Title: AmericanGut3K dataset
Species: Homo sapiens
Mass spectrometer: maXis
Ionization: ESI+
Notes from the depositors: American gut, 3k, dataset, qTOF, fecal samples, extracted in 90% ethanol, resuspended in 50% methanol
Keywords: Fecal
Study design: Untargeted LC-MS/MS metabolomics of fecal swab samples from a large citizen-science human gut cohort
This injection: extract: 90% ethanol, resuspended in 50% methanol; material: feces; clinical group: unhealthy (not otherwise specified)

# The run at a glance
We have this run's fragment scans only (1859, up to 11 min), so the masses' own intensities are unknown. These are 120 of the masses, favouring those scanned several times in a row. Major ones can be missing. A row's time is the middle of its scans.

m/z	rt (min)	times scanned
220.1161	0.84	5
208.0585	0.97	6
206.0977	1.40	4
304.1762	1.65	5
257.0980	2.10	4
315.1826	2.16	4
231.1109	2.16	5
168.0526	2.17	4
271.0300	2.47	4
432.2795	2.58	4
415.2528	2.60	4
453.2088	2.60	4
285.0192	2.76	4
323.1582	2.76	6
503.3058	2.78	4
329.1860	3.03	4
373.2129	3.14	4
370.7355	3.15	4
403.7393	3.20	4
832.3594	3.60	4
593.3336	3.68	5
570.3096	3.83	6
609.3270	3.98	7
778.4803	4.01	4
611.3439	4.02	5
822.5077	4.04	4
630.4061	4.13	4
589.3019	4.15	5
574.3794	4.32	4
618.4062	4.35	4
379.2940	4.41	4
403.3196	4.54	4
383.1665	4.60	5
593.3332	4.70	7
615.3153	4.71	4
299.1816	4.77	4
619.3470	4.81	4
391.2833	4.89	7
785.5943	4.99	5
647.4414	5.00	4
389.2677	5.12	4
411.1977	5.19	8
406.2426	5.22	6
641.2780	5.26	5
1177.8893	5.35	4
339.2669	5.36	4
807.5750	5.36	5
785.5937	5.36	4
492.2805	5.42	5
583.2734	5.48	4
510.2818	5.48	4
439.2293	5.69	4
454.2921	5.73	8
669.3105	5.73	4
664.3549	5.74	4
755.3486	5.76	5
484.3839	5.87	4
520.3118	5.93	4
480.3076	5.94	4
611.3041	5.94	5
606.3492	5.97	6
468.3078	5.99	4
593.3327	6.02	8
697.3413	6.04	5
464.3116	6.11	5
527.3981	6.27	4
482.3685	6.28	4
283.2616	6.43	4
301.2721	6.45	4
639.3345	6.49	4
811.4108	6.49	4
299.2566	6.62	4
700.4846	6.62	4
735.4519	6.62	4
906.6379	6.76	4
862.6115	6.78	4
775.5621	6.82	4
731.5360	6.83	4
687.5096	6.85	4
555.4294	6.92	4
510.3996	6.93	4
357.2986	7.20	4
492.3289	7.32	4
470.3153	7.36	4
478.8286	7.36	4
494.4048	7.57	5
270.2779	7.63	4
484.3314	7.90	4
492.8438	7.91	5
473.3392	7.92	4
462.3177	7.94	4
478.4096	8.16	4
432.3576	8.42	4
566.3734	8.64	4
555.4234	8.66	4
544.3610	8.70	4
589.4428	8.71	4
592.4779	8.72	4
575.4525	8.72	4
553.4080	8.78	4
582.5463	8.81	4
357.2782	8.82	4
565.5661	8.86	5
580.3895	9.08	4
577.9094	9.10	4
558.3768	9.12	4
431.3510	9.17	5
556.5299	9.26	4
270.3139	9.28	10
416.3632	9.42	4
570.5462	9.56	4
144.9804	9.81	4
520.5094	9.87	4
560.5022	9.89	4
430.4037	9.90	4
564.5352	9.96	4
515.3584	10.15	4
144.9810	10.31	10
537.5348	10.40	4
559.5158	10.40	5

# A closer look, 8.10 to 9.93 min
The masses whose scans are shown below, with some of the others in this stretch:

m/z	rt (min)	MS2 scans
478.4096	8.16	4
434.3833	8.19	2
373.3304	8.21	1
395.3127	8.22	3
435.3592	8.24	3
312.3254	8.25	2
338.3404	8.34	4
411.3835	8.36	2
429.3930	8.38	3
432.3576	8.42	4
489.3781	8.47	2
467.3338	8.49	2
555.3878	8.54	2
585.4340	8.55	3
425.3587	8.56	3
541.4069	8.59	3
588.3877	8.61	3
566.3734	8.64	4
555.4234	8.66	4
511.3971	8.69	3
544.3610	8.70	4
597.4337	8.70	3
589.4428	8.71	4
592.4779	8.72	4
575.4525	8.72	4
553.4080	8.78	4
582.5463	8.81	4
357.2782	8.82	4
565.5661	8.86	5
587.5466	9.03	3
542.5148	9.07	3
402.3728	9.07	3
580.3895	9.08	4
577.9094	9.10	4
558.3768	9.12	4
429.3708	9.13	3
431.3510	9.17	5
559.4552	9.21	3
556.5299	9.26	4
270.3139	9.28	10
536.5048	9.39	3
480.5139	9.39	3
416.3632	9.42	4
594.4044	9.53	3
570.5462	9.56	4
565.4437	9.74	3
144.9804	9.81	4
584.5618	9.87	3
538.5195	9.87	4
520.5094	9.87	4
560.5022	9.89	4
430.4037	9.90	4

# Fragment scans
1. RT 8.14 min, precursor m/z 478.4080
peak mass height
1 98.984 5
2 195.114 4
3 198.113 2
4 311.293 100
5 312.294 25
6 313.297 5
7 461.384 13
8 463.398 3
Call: Composition C26H56NO6+; not identified further. Much of the strong signal is not assigned to this ion.

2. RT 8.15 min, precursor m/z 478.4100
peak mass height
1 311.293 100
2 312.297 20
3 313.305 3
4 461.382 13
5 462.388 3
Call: Composition C26H56NO6+; not identified further. Much of the strong signal is not assigned to this ion.

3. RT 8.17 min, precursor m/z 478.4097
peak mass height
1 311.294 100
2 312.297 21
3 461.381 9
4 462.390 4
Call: Composition C26H56NO6+; not identified further. Much of the strong signal is not assigned to this ion.

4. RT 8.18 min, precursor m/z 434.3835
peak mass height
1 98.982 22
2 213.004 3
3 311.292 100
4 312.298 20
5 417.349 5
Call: Composition C24H52NO5+; not identified further. Much of the strong signal is not assigned to this ion.

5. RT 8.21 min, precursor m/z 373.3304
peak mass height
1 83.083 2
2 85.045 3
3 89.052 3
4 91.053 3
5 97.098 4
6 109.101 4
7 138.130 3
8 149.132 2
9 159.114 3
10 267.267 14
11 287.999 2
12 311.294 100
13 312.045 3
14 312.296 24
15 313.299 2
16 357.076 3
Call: Likely 2-(2-hydroxyethoxy)ethyl octadecanoate, CCCCCCCCCCCCCCCCCC(=O)OCCOCCO or a close isomer (C22H44O4, [M+H]+). Estimated probability 0.76. Class: Fatty Acyls.
Peaks:
  m/z 311.294 C20H39O2+ (loss of C2H6O2)
  m/z 267.267 C18H35O+ (loss of C4H10O3)
  m/z 109.101 C8H13+

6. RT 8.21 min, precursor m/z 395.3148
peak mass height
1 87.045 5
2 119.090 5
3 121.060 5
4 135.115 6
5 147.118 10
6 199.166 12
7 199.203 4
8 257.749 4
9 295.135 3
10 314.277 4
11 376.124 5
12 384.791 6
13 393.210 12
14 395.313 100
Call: Comes out with scan 5, and together they fit one molecule, C22H44O4, as [M+H]+ there and [M+Na]+ here. From this scan alone: Tentative composition C24H43O4+. This scan alone may not settle the call.

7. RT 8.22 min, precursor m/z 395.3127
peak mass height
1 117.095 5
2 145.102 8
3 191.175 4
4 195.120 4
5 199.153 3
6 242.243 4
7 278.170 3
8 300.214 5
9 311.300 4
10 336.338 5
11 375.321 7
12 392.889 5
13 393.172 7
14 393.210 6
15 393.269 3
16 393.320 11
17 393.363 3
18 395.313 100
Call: Appears at about the same time as scan 5, and together they fit one molecule, C22H44O4, as [M+H]+ there and [M+Na]+ here. Going by this scan only: Tentative composition C24H43O4+. This scan alone may not settle the call.

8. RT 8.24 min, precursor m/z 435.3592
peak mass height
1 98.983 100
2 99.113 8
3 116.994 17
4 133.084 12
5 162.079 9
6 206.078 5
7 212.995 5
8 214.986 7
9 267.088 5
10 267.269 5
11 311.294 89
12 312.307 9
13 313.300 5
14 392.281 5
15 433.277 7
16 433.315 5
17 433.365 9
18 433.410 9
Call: Tentatively didodecyl hydrogen phosphate, CCCCCCCCCCCCOP(=O)(O)OCCCCCCCCCCCC or a related isomer (C24H51O4P, [M+H]+).

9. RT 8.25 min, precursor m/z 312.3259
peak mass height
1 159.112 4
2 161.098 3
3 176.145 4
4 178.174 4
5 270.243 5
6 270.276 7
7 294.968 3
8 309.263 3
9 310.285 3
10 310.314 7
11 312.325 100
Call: Composition C20H42NO+; not identified further. This scan alone may not settle the call.

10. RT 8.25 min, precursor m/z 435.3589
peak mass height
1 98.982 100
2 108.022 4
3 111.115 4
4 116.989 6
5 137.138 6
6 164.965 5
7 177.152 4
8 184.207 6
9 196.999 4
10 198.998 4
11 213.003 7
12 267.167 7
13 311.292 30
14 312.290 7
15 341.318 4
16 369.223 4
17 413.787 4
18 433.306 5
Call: Tentative composition C24H52O4P+. Estimated probability 0.61.
Peaks:
  m/z 267.167 C12H28O4P+ (loss of C12H24)
  m/z 111.115 C8H15+
  m/z 98.982 H4O4P+
Ranked candidates for C24H51O4P [M+H]+:
  didodecyl hydrogen phosphate, CCCCCCCCCCCCOP(=O)(O)OCCCCCCCCCCCC, p=0.49
  other, p=0.51

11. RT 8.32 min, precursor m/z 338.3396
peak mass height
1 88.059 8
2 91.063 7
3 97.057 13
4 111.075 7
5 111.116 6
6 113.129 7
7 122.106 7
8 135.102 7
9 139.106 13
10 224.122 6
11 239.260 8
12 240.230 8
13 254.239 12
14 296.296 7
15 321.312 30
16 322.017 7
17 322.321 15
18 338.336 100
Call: Tentative composition C22H44NO+.

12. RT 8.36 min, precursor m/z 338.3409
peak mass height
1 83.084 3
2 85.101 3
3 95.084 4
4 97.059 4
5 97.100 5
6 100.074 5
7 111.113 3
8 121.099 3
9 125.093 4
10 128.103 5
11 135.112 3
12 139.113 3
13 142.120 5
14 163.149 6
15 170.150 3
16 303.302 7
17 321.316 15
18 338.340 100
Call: Tentative composition C22H44NO+.

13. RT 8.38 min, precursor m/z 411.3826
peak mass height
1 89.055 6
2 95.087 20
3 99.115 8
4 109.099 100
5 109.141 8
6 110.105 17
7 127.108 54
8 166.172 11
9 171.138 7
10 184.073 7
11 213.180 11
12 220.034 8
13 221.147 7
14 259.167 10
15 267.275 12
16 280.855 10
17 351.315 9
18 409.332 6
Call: Tentative composition C26H51O3+.

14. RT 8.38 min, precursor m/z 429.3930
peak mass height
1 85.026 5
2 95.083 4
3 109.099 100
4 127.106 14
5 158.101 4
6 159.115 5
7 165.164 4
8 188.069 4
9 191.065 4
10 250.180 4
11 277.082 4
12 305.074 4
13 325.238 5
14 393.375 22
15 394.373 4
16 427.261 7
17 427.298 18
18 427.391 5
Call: Composition C26H53O4+; not identified further. This scan alone may not settle the call. Estimated probability 0.91.
Peaks:
  m/z 159.115 C12H15+
  m/z 109.099 C8H13+
  m/z 85.026 C4H5O2+

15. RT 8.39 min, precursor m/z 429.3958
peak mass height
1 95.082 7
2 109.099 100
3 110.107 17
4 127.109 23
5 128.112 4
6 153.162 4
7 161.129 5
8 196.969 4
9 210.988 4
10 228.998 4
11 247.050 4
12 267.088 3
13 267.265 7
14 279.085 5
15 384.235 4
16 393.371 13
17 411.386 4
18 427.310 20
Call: Composition C26H53O4+; not identified further. This scan alone may not settle the call. Estimated probability 0.91.
Peaks:
  m/z 393.371 C26H49O2+ (loss of 2 H2O)
  m/z 267.265 C18H35O+ (loss of C8H18O3)
  m/z 153.162 C11H21+
  m/z 109.099 C8H13+

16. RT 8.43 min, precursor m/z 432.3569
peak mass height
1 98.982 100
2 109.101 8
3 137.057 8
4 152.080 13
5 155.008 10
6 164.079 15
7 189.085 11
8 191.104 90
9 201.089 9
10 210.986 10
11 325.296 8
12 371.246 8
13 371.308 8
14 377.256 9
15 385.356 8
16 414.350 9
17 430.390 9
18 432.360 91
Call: Small ions: 109.101 C8H13+.

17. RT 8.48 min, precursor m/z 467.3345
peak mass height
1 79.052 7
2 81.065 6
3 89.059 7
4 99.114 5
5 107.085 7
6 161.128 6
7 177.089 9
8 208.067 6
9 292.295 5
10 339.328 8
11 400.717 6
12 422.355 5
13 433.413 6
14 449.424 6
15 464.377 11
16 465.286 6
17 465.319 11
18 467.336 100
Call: Tentative composition C27H47O6+. This scan alone may not settle the call.

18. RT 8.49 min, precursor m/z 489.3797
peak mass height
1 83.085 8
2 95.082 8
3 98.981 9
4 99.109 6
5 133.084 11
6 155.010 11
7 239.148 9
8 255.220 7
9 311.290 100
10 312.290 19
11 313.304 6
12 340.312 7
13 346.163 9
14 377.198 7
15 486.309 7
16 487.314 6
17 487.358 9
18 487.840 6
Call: Tentative composition C27H53O7+. Estimated probability 0.59.
Peaks:
  m/z 313.304 C20H41O2+ (loss of C7H12O5)
  m/z 311.290 C20H39O2+ (loss of C7H14O5)
  m/z 239.148 C10H23O6+
  m/z 83.085 C6H11+

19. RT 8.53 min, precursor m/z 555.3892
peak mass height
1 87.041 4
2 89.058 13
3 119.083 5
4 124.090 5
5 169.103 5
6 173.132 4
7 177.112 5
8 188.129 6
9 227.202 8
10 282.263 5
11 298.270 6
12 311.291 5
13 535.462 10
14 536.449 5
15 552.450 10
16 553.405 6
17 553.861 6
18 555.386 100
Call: Tentative composition C29H56NaO8+. Another ion of the same compound would help confirm this.

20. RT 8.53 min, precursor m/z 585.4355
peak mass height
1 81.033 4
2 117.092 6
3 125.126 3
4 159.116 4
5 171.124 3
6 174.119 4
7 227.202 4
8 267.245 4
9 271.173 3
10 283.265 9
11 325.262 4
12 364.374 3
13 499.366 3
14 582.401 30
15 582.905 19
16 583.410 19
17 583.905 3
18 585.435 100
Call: Tentative composition C33H61O8+. This scan alone may not settle the call.

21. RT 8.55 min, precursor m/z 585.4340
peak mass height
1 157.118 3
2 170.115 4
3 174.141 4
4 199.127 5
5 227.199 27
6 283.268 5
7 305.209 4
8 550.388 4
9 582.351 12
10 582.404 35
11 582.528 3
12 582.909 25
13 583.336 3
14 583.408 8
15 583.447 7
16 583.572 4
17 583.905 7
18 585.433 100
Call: Tentative composition C33H61O8+. This scan alone may not settle the call.

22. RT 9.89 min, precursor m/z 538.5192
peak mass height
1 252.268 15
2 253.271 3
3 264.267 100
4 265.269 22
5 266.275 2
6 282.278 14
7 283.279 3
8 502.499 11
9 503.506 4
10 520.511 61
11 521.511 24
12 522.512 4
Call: The fragments point to ceramide: Cer 18:1;O2/16:0, C34H67NO3, [M+H]+. Double-bond positions are not determined.
Peaks:
  m/z 282.278 C18H36NO+
  m/z 264.267 C18H34N+
  m/z 252.268 C17H34N+

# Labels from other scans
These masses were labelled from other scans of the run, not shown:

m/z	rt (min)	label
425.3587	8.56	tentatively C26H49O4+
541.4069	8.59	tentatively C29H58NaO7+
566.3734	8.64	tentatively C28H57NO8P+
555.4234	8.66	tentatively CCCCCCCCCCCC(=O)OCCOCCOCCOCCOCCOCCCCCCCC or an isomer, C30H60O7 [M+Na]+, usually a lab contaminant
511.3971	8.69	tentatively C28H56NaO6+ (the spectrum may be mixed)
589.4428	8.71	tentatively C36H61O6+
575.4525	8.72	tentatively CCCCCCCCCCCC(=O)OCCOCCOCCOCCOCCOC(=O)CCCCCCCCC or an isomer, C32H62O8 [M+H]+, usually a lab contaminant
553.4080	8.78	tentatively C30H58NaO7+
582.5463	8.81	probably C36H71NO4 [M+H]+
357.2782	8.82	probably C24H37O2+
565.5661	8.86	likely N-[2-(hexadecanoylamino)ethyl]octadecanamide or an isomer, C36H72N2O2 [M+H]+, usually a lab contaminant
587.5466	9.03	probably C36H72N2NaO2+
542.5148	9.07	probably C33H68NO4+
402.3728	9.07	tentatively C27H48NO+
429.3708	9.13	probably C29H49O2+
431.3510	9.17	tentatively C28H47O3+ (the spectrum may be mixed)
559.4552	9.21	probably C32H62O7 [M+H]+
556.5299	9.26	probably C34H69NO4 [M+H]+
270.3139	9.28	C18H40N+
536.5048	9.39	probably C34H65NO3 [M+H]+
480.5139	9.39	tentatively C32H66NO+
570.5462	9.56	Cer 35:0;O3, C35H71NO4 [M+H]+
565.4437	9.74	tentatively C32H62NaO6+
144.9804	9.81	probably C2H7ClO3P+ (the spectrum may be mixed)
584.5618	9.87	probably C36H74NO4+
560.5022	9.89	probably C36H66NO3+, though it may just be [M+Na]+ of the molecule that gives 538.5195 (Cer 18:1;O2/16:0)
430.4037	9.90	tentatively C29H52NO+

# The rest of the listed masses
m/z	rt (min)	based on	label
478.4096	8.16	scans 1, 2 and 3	probably C26H56NO6+ (the spectrum may be mixed)
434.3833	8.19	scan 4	probably C24H52NO5+ (the spectrum may be mixed)
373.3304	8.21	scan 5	likely 2-(2-hydroxyethoxy)ethyl octadecanoate or an isomer, C22H44O4 [M+H]+, usually a lab contaminant
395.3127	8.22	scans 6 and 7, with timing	tentatively C24H43O4+, though it may just be [M+Na]+ of the molecule that gives 373.3304 (likely 2-(2-hydroxyethoxy)ethyl octadecanoate or an isomer), usually a lab contaminant
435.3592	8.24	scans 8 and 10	tentatively didodecyl hydrogen phosphate or an isomer, C24H51O4P [M+H]+, usually a lab contaminant
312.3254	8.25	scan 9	probably C20H42NO+
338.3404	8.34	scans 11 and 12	tentatively C22H44NO+
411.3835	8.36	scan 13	tentatively C26H51O3+
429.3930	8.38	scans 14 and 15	probably C26H53O4+
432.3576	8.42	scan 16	unassigned
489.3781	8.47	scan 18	tentatively C27H53O7+
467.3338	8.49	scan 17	tentatively C27H47O6+
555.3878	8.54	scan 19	tentatively C29H56NaO8+
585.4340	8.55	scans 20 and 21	tentatively C33H61O8+
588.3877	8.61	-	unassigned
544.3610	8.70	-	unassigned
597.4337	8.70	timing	probably [M+Na]+ of the molecule that gives 575.4525 (C32H62O8), usually a lab contaminant
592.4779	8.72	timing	probably [M+NH4]+ of the molecule that gives 575.4525 (C32H62O8), usually a lab contaminant
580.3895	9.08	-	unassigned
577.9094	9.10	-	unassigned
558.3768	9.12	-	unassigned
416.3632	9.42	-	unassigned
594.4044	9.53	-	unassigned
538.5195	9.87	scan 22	Cer 18:1;O2/16:0, C34H67NO3 [M+H]+
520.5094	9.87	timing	probably [M+H-H2O]+ of the molecule that gives 538.5195 (Cer 18:1;O2/16:0)

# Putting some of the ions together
- At 8.72 min, 3 masses probably come from one molecule, tentatively CCCCCCCCCCCC(=O)OCCOCCOCCOCCOCCOC(=O)CCCCCCCCC or an isomer (C32H62O8), usually a lab contaminant: 575.4525 [M+H]+, 597.4337 [M+Na]+ and 592.4779 [M+NH4]+.
- At 9.87 min, 2 masses probably come from one molecule, Cer 18:1;O2/16:0 (C34H67NO3): 538.5195 [M+H]+ and 520.5094 [M+H-H2O]+.